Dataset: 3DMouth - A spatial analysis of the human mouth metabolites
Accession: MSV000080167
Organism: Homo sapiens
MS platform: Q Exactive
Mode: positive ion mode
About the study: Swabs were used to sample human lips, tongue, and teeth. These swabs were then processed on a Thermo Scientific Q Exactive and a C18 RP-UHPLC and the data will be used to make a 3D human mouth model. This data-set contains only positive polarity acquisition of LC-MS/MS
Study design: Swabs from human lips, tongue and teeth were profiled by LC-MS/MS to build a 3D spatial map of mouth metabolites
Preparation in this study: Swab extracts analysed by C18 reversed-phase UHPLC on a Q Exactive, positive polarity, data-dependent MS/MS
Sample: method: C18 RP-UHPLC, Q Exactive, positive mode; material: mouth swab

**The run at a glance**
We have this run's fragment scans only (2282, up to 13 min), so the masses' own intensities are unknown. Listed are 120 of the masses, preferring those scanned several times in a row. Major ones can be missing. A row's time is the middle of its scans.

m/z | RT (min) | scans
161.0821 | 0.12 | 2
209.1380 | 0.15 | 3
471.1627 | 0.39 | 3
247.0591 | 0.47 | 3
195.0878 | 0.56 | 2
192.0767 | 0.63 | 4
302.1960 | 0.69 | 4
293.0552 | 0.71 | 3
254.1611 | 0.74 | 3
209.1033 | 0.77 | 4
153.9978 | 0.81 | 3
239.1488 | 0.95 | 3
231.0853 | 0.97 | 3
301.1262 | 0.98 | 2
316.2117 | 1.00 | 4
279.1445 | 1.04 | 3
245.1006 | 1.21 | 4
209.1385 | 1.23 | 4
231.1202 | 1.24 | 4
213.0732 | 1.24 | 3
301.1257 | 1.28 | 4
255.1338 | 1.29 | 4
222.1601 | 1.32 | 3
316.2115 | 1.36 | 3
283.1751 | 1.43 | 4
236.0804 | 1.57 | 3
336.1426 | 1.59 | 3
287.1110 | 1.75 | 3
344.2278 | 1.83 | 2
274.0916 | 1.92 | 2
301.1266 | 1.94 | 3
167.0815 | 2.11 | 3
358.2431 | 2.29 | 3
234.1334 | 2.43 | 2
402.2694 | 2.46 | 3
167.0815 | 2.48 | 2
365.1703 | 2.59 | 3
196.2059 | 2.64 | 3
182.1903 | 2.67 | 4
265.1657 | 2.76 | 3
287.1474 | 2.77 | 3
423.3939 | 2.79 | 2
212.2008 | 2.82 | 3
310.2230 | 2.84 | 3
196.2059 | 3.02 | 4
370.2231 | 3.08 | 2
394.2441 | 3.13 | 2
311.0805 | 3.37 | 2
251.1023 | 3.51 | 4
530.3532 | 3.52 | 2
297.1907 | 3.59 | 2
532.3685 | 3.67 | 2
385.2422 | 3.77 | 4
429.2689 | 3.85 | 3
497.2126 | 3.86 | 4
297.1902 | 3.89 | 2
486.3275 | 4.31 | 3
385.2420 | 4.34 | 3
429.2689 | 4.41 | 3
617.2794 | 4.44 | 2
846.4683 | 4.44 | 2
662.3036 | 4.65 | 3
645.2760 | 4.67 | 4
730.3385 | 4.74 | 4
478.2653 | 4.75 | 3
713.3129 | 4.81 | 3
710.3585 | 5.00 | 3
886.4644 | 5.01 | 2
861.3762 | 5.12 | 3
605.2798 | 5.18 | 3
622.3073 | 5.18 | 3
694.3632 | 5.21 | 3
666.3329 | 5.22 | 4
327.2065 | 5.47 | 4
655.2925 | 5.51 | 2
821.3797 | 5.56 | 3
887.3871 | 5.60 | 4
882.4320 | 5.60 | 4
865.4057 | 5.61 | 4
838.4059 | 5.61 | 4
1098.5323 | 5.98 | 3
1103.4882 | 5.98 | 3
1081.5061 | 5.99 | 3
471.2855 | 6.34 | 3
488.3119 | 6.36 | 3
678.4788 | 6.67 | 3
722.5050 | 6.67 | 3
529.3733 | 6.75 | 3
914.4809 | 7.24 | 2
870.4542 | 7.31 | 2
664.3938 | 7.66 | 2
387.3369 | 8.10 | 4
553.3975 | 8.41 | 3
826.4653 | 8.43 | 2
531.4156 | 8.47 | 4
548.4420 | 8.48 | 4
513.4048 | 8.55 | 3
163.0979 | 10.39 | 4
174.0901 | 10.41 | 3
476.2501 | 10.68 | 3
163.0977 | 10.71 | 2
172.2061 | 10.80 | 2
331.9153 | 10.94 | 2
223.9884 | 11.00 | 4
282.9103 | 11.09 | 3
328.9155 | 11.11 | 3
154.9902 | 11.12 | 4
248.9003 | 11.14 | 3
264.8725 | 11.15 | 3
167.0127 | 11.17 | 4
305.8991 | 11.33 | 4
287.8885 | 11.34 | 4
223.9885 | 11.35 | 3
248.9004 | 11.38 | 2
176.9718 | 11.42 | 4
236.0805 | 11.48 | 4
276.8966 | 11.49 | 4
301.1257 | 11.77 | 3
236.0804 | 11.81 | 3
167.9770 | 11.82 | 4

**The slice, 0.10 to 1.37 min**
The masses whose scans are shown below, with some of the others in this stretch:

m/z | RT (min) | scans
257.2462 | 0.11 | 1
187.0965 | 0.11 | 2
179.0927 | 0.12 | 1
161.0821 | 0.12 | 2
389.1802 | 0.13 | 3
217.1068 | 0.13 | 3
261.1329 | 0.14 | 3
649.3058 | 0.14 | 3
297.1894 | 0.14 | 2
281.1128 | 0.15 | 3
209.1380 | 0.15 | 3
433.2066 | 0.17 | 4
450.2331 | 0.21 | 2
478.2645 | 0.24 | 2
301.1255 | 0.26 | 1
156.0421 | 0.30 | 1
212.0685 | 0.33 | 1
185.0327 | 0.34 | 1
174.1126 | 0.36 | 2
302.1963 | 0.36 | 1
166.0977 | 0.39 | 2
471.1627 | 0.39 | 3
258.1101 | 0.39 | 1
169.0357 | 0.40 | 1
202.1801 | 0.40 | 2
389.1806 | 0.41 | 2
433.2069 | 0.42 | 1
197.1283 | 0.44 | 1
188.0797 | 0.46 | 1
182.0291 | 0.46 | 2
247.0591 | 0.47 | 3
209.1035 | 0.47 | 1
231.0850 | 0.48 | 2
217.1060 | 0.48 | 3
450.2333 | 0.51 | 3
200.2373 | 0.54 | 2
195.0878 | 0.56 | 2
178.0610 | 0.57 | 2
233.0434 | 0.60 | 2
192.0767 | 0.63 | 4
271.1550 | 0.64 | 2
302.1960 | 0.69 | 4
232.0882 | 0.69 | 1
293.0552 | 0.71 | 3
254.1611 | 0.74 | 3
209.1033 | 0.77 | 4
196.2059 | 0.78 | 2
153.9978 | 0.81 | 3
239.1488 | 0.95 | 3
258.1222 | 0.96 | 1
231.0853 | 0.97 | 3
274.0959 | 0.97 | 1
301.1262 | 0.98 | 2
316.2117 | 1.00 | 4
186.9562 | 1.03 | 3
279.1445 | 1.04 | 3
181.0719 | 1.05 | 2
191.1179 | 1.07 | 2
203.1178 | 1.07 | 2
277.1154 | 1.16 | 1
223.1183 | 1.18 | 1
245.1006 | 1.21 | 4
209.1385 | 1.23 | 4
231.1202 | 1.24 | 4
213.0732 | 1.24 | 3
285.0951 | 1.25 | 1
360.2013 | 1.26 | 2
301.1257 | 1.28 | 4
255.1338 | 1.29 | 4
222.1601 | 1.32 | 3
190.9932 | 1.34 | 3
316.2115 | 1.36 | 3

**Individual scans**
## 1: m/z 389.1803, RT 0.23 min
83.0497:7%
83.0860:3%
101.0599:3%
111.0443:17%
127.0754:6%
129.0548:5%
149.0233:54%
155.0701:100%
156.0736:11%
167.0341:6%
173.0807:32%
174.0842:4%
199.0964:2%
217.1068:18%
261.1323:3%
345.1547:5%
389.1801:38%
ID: Tentatively 1,4,7,14,17-pentaoxacyclotricosane-8,13,18,23-tetrone, O=C1CCCCC(=O)OCCOC(=O)CCCCC(=O)OCCOCCO1 (C18H28O9, [M+H]+).
Fragment ions:
  83.0497 = C5H7O+
  111.0443 = C6H7O2+
  127.0754 = C7H11O2+
  129.0548 = C6H9O3+
  149.0233 = C8H5O3+
  167.0341 = C8H7O4+
  217.1068 = C10H17O5+
  345.1547 = C16H25O8+
  389.1801 = precursor
Possible structures for C18H28O9 [M+H]+ (probability):
  0.65 1,4,7,14,17-pentaoxacyclotricosane-8,13,18,23-tetrone, O=C1CCCCC(=O)OCCOC(=O)CCCCC(=O)OCCOCCO1
  0.35 other

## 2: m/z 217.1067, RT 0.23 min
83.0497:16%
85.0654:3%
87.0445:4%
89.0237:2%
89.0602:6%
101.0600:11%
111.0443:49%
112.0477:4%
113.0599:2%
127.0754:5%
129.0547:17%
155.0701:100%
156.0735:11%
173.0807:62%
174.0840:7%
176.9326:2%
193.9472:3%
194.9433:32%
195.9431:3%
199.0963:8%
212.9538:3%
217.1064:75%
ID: Best ion formula, uncertain: C10H17O5+.
Fragment ions:
  83.0497 = C5H7O+
  87.0445 = C4H7O2+
  89.0602 = C4H9O2+
  101.0600 = C5H9O2+
  111.0443 = C6H7O2+
  127.0754 = C7H11O2+
  129.0547 = C6H9O3+
  199.0963 = C10H15O4+
  217.1064 = precursor

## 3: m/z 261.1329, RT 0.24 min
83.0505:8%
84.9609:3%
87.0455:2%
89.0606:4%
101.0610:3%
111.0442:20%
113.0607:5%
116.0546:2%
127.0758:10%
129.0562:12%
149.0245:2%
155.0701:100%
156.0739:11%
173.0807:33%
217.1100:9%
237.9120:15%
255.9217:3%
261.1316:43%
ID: Probably not a sample metabolite as such: magnesium adduct ion, MgC12H19N3O2+.

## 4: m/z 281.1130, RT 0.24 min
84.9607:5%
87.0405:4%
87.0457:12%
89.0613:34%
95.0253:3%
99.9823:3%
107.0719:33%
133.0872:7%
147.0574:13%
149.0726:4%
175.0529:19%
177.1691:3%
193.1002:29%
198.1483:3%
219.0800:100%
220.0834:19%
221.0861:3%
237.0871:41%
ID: Best ion formula, uncertain: C13H17N2O5+. A better scan would help confirm this. Much of the strong signal is not assigned to this ion.

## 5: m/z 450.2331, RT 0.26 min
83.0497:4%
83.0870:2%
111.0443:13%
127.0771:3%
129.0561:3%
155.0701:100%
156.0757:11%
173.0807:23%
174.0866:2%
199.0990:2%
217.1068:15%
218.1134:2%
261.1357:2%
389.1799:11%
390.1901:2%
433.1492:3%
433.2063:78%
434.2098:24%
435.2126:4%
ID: [M+NH4]+ of C20H32O10, probably 1,4,7,14,17,20-hexaoxacyclohexacosane-8,13,21,26-tetrone, O=C1CCCCC(=O)OCCOCCOC(=O)CCCCC(=O)OCCOCCO1.
Fragment ions:
  83.0497 = C5H7O+
  111.0443 = C6H7O2+
  217.1068 = C10H17O5+
  389.1799 = C18H29O9+
  433.2063 = C20H33O10+
Possible structures for C20H32O10 [M+NH4]+ (probability):
  0.74 1,4,7,14,17,20-hexaoxacyclohexacosane-8,13,21,26-tetrone, O=C1CCCCC(=O)OCCOCCOC(=O)CCCCC(=O)OCCOCCO1
  0.26 other

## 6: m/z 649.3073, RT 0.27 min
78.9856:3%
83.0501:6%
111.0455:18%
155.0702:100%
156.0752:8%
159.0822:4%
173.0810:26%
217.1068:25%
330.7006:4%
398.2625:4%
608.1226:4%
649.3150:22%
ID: Best ion formula, uncertain: C30H49O15+.
Fragment ions:
  83.0501 = C5H7O+
  111.0455 = C6H7O2+
  217.1068 = C10H17O5+
  649.3150 = precursor
Possible structures for C30H48O15 [M+H]+ (probability):
  0.22 O=C1CCCCC(=O)OCCOCCOC(=O)CCCCC(=O)OCCOCCOC(=O)CCCCC(=O)OCCOCCO1 (in silico)
  0.78 other

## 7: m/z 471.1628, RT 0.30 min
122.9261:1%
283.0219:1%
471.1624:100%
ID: Composition C20H32KO10+; not identified further. Another ion of the same compound would help confirm this.

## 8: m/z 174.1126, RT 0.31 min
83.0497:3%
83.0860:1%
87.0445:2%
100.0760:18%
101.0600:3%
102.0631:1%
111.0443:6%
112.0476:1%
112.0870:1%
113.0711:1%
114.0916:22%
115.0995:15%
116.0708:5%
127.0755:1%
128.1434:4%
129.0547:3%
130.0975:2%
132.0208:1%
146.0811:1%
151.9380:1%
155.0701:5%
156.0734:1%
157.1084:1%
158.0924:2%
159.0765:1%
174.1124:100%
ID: C8H16NO3+; most likely C8H15NO3 as [M+H]+. No structure assigned.
Fragment ions:
  83.0497 = C5H7O+
  83.0860 = C6H11+
  87.0445 = C4H7O2+
  100.0760 = C5H10NO+
  101.0600 = C5H9O2+
  111.0443 = C6H7O2+
  114.0916 = C6H12NO+
  116.0708 = C5H10NO2+
  129.0547 = C6H9O3+
  146.0811 = C6H12NO3+
  174.1124 = precursor

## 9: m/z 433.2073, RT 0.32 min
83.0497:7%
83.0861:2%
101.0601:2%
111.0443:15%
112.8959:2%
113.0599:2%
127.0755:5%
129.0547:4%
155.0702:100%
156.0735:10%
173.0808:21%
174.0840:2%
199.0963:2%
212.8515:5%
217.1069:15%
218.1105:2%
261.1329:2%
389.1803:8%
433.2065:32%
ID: Tentatively 1,4,7,14,17,20-hexaoxacyclohexacosane-8,13,21,26-tetrone, O=C1CCCCC(=O)OCCOCCOC(=O)CCCCC(=O)OCCOCCO1 (C20H32O10, [M+H]+). Class: Carboxylic acids and derivatives.
Fragment ions:
  83.0497 = C5H7O+
  111.0443 = C6H7O2+
  127.0755 = C7H11O2+
  129.0547 = C6H9O3+
  217.1069 = C10H17O5+
  389.1803 = C18H29O9+
  433.2065 = precursor
Possible structures for C20H32O10 [M+H]+ (probability):
  0.67 1,4,7,14,17,20-hexaoxacyclohexacosane-8,13,21,26-tetrone, O=C1CCCCC(=O)OCCOCCOC(=O)CCCCC(=O)OCCOCCO1
  0.33 other

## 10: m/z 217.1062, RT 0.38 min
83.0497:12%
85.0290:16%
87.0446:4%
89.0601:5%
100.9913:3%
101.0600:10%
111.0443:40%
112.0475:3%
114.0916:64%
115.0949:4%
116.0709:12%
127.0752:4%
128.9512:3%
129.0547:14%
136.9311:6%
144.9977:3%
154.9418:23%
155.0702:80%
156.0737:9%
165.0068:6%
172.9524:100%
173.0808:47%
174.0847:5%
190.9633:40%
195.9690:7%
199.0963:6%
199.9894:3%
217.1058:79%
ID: Best ion formula, uncertain: C10H17O5+.

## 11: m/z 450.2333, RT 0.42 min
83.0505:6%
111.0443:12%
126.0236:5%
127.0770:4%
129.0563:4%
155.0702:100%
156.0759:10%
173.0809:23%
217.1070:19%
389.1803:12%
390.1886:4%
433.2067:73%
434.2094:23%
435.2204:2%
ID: [M+NH4]+ of C20H32O10, probably 1,4,7,14,17,20-hexaoxacyclohexacosane-8,13,21,26-tetrone, O=C1CCCCC(=O)OCCOCCOC(=O)CCCCC(=O)OCCOCCO1.
Fragment ions:
  83.0505 = C5H7O+
  111.0443 = C6H7O2+
  217.1070 = C10H17O5+
  389.1803 = C18H29O9+
  433.2067 = C20H33O10+
Possible structures for C20H32O10 [M+NH4]+ (probability):
  0.73 1,4,7,14,17,20-hexaoxacyclohexacosane-8,13,21,26-tetrone, O=C1CCCCC(=O)OCCOCCOC(=O)CCCCC(=O)OCCOCCO1
  0.27 other

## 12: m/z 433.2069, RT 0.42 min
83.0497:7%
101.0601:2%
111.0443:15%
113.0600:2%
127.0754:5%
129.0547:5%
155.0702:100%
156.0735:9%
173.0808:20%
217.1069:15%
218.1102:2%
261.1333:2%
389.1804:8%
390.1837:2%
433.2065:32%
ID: Tentatively 1,4,7,14,17,20-hexaoxacyclohexacosane-8,13,21,26-tetrone, O=C1CCCCC(=O)OCCOCCOC(=O)CCCCC(=O)OCCOCCO1 (C20H32O10, [M+H]+). Class: Carboxylic acids and derivatives.
Fragment ions:
  83.0497 = C5H7O+
  111.0443 = C6H7O2+
  127.0754 = C7H11O2+
  129.0547 = C6H9O3+
  217.1069 = C10H17O5+
  389.1804 = C18H29O9+
  433.2065 = precursor
Possible structures for C20H32O10 [M+H]+ (probability):
  0.67 1,4,7,14,17,20-hexaoxacyclohexacosane-8,13,21,26-tetrone, O=C1CCCCC(=O)OCCOCCOC(=O)CCCCC(=O)OCCOCCO1
  0.33 other

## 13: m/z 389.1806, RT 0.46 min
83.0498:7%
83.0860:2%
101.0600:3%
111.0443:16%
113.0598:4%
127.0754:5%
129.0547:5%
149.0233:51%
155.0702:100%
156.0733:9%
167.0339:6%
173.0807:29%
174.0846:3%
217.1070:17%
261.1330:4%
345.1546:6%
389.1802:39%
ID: Tentatively 1,4,7,14,17-pentaoxacyclotricosane-8,13,18,23-tetrone, O=C1CCCCC(=O)OCCOC(=O)CCCCC(=O)OCCOCCO1 (C18H28O9, [M+H]+).
Fragment ions:
  83.0498 = C5H7O+
  111.0443 = C6H7O2+
  127.0754 = C7H11O2+
  129.0547 = C6H9O3+
  149.0233 = C8H5O3+
  167.0339 = C8H7O4+
  217.1070 = C10H17O5+
  345.1546 = C16H25O8+
  389.1802 = precursor
Possible structures for C18H28O9 [M+H]+ (probability):
  0.65 1,4,7,14,17-pentaoxacyclotricosane-8,13,18,23-tetrone, O=C1CCCCC(=O)OCCOC(=O)CCCCC(=O)OCCOCCO1
  0.35 other

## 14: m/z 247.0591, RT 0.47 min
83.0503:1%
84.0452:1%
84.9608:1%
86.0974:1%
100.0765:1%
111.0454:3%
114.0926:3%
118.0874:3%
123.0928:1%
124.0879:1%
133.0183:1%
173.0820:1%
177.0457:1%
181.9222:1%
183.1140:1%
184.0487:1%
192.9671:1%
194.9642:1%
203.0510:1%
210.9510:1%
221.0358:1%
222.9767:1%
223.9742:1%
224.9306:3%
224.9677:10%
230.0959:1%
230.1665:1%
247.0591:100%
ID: Best ion formula, uncertain: C9H12KN4O2+. Another ion of the same compound would help confirm this.

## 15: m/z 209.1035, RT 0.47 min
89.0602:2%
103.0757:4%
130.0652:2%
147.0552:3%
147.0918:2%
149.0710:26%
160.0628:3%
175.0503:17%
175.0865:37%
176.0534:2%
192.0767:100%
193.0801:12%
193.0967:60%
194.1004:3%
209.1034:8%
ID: C9H13N4O2+; most likely C9H12N4O2 as [M+H]+. No structure assigned.
Fragment ions:
  149.0710 = C8H9N2O+
  192.0767 = C9H10N3O2+
  209.1034 = precursor
Possible structures for C9H12N4O2 [M+H]+ (probability):
  0.41 [3-(carbamoylamino)-4-methylphenyl]urea, Cc1ccc(NC(N)=O)cc1NC(N)=O
  0.03 [3-(carbamoylamino)-2-methylphenyl]urea, Cc1c(NC(N)=O)cccc1NC(N)=O
  0.56 other

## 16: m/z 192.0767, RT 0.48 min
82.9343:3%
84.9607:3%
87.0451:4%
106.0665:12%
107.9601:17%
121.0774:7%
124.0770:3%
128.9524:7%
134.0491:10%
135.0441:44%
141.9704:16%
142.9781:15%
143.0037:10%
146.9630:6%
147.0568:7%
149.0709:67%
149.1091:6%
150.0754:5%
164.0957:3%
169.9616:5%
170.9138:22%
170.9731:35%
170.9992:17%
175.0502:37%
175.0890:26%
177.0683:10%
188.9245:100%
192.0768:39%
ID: C9H10N3O2+; most likely C9H9N3O2 as [M+H]+. No structure assigned. Much of the strong signal is not assigned to this ion.

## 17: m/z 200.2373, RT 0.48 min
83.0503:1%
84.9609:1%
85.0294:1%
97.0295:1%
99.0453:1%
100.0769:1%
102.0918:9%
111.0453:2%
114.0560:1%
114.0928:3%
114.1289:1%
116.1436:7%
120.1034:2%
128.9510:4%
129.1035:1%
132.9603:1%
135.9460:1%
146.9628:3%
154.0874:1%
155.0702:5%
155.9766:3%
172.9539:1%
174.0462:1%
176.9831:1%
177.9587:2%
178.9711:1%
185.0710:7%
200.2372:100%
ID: Best ion formula, uncertain: C13H30N+.

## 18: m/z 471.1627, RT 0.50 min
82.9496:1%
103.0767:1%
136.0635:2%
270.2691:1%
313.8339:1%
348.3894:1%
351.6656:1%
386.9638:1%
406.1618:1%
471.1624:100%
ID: Best ion formula, uncertain: C20H32KO10+. Another ion of the same compound would help confirm this.

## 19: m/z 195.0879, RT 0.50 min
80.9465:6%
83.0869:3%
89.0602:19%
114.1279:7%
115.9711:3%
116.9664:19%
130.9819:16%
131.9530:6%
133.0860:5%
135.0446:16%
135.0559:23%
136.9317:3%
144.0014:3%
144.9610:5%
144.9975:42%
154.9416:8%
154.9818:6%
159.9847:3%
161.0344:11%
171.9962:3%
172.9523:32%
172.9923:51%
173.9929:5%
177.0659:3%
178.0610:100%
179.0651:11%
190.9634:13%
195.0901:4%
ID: Composition C8H11N4O2+; not identified further. Much of the strong signal is not assigned to this ion.

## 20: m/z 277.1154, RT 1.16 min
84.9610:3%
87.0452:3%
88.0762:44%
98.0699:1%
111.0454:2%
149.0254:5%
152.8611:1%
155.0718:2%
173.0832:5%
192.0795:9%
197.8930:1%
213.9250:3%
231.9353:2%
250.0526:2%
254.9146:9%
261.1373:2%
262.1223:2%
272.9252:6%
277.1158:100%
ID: [M+Na]+ of C12H18N2O4; a weak lead is Cc1ccc(NC(=O)OCCOCCO)cc1N or something close to it. Class: Benzene and substituted derivatives. Another ion of the same compound would help confirm this.
Fragment ions:
  87.0452 = C4H7O2+
  88.0762 = C4H10NO+
  111.0454 = C6H7O2+
  149.0254 = C8H5O3+
  277.1158 = precursor

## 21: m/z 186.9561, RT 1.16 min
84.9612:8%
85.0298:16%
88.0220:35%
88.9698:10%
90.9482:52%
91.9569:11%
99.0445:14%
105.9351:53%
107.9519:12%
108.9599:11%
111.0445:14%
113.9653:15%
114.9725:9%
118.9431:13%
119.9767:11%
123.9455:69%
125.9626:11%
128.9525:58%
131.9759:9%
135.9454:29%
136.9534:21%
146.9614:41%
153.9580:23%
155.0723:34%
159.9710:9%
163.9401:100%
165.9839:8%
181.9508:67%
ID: Likely inorganic or metal-containing ion.

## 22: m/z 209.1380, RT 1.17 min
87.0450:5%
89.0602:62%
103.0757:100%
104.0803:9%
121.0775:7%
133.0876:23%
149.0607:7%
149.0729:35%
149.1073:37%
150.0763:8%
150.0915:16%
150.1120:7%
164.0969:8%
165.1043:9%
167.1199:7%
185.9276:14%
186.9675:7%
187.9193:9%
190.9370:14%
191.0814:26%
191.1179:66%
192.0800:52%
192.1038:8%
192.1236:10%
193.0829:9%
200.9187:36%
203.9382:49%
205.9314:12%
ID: [M+H]+ of C9H20O5, probably COCCOCCOCCOCCO. Much of the strong signal is not assigned to this ion.

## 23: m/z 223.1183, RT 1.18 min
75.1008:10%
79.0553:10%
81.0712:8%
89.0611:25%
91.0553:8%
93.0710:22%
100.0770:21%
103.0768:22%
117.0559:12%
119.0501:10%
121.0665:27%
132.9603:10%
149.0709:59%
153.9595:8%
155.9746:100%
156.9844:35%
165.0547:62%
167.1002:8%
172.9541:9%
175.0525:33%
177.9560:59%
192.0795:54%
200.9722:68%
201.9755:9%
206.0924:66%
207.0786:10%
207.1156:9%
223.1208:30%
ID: Composition C9H19O6+; not identified further. A better scan would help confirm this. Much of the strong signal is not assigned to this ion.

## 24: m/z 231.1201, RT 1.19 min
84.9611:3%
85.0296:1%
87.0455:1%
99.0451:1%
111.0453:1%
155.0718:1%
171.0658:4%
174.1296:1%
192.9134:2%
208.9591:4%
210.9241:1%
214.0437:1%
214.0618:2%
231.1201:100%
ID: Comes out with scan 22, and the two masses fit one molecule, C9H20O5, as [M+H]+ there and [M+Na]+ here. So this ion is probably C9H20NaO5+.

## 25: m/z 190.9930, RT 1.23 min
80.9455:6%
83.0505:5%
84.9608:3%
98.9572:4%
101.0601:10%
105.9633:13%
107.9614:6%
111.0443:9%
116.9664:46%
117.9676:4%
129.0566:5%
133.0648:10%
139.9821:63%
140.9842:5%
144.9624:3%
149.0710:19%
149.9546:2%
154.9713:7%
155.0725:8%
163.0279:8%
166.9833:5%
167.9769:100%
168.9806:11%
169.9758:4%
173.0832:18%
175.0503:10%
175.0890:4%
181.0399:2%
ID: Likely inorganic or metal-containing ion.

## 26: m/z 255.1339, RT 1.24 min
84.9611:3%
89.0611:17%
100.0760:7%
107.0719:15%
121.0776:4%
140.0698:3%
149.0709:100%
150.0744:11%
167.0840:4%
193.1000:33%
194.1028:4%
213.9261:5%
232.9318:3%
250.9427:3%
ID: [M+H]+ of C12H18N2O4; a weak lead is Cc1ccc(NC(=O)OCCOCCO)cc1N or something close to it. Class: Benzene and substituted derivatives.
Fragment ions:
  89.0611 = C4H9O2+
  100.0760 = C5H10NO+
  107.0719 = C4H11O3+
  149.0709 = C8H9N2O+
Possible structures for C12H18N2O4 [M+H]+ (probability):
  0.39 Cc1ccc(NC(=O)OCCOCCO)cc1N
  0.21 Cc1ccc(N)cc1NC(=O)OCCOCCO
  0.15 Cc1c(N)cccc1NC(=O)OCCOCCO
  0.25 other

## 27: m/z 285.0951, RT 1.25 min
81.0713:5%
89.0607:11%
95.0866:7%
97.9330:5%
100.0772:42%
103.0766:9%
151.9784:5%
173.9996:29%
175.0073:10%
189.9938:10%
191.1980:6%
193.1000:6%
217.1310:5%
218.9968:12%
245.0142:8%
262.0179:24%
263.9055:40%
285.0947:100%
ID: Low-mass fragments fit 95.0866 C7H11+, 89.0607 C4H9O2+, 81.0713 C6H9+. Possible markers: 89.0607 (polyethylene glycol unit).

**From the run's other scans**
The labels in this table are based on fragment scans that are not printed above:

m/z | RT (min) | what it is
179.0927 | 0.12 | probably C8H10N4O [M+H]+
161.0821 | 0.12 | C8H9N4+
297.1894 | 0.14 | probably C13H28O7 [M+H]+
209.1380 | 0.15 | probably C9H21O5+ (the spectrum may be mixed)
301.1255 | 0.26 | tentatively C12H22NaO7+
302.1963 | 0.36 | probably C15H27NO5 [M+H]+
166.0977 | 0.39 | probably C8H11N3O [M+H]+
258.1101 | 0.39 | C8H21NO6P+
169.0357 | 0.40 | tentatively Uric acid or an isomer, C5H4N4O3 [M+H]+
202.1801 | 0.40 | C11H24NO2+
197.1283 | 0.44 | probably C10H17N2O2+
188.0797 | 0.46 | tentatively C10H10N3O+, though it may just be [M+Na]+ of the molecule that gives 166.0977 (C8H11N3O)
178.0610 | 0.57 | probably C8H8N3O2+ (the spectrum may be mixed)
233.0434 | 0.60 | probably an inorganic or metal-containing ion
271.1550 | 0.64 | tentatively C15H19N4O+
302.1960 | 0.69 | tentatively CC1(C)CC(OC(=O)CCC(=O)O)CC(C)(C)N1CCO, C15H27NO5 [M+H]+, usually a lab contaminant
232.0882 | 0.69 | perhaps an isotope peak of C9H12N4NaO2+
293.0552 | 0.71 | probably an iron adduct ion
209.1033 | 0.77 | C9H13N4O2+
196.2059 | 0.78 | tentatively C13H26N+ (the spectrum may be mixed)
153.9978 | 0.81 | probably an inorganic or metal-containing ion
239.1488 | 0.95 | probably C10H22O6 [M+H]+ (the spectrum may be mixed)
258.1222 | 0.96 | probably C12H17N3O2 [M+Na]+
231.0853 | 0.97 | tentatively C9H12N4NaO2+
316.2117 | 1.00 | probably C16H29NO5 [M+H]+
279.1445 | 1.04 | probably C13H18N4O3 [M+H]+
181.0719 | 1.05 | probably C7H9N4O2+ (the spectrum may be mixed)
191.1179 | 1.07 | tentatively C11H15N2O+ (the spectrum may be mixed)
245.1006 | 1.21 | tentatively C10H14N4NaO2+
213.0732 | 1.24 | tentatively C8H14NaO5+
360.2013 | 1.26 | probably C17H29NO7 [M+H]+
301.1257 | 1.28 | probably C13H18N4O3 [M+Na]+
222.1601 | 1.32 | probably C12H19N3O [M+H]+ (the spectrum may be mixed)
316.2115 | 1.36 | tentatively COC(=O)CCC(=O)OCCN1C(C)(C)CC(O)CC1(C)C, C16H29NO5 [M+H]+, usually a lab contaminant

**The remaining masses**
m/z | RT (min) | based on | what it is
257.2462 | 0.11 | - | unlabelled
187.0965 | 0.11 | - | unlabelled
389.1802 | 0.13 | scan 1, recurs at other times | tentatively 1,4,7,14,17-pentaoxacyclotricosane-8,13,18,23-tetrone, C18H28O9 [M+H]+, usually a lab contaminant (perhaps background, or a peak's tail)
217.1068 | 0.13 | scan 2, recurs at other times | tentatively C10H17O5+ (perhaps background, or a peak's tail)
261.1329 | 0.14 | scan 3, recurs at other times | probably a magnesium adduct ion (perhaps background, or a peak's tail)
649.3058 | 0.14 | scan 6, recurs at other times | tentatively C30H49O15+ (perhaps background, or a peak's tail)
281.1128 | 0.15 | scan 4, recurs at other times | tentatively C13H17N2O5+ (the spectrum may be mixed) (perhaps background, or a peak's tail)
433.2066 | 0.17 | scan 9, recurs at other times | tentatively 1,4,7,14,17,20-hexaoxacyclohexacosane-8,13,21,26-tetrone, C20H32O10 [M+H]+, usually a lab contaminant (perhaps background, or a peak's tail)
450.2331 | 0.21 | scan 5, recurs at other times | likely 1,4,7,14,17,20-hexaoxacyclohexacosane-8,13,21,26-tetrone, C20H32O10 [M+NH4]+, usually a lab contaminant (perhaps background, or a peak's tail)
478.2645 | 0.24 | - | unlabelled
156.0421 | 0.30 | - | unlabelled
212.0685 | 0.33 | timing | probably [M+K]+ of the molecule that gives 174.1126 (C8H15NO3)
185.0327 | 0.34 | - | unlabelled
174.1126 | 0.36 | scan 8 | probably C8H15NO3 [M+H]+
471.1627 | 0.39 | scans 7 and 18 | probably C20H32KO10+
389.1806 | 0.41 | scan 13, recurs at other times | tentatively 1,4,7,14,17-pentaoxacyclotricosane-8,13,18,23-tetrone, C18H28O9 [M+H]+, usually a lab contaminant (perhaps background, or a peak's tail)
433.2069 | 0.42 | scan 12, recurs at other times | tentatively 1,4,7,14,17,20-hexaoxacyclohexacosane-8,13,21,26-tetrone, C20H32O10 [M+H]+, usually a lab contaminant (perhaps background, or a peak's tail)
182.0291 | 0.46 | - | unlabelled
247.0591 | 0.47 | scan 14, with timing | probably [M+K]+ of the molecule that gives 209.1035 (C9H12N4O2)
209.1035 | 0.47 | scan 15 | probably C9H12N4O2 [M+H]+
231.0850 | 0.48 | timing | probably [M+Na]+ of the molecule that gives 209.1035 (C9H12N4O2)
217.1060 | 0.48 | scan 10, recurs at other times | tentatively C10H17O5+ (perhaps background, or a peak's tail)
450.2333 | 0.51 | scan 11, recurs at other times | likely 1,4,7,14,17,20-hexaoxacyclohexacosane-8,13,21,26-tetrone, C20H32O10 [M+NH4]+, usually a lab contaminant (perhaps background, or a peak's tail)
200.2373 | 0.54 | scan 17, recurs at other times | tentatively C13H30N+ (perhaps background, or a peak's tail)
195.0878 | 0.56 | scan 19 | probably C8H11N4O2+ (the spectrum may be mixed)
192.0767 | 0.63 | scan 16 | probably C9H9N3O2 [M+H]+ (the spectrum may be mixed)
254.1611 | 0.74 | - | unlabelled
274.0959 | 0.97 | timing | probably [M+K]+ of the molecule that gives 258.1222 (C12H17N3O2)
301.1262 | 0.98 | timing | probably [M+Na]+ of the molecule that gives 279.1445 (C13H18N4O3)
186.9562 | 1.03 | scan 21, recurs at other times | probably an inorganic or metal-containing ion (perhaps background, or a peak's tail)
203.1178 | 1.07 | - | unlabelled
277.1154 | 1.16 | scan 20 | tentatively Cc1ccc(NC(=O)OCCOCCO)cc1N or an isomer, C12H18N2O4 [M+Na]+
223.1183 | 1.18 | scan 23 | probably C9H19O6+ (the spectrum may be mixed)
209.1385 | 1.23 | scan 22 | likely COCCOCCOCCOCCO, C9H20O5 [M+H]+ (the spectrum may be mixed), usually a lab contaminant
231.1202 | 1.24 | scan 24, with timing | probably [M+Na]+ of the molecule that gives 209.1385 (likely COCCOCCOCCOCCO), usually a lab contaminant
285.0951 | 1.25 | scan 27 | unlabelled
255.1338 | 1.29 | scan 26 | tentatively Cc1ccc(NC(=O)OCCOCCO)cc1N or an isomer, C12H18N2O4 [M+H]+
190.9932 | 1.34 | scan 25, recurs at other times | probably an inorganic or metal-containing ion (perhaps background, or a peak's tail)

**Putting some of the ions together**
- At 0.36 min, 2 masses probably come from one molecule, C8H15NO3: 174.1126 [M+H]+ and 212.0685 [M+K]+.
- At 0.47 min, 3 masses probably come from one molecule, C9H12N4O2: 209.1035 [M+H]+, 231.0850 [M+Na]+ and 247.0591 [M+K]+.
- At 0.96 min, 2 masses probably come from one molecule, C12H17N3O2: 258.1222 [M+Na]+ and 274.0959 [M+K]+.
- At 1.04 min, 2 masses probably come from one molecule, C13H18N4O3: 279.1445 [M+H]+ and 301.1262 [M+Na]+.
- At 1.23 min, 2 masses probably come from one molecule, likely COCCOCCOCCOCCO (C9H20O5), usually a lab contaminant: 209.1385 [M+H]+ and 231.1202 [M+Na]+.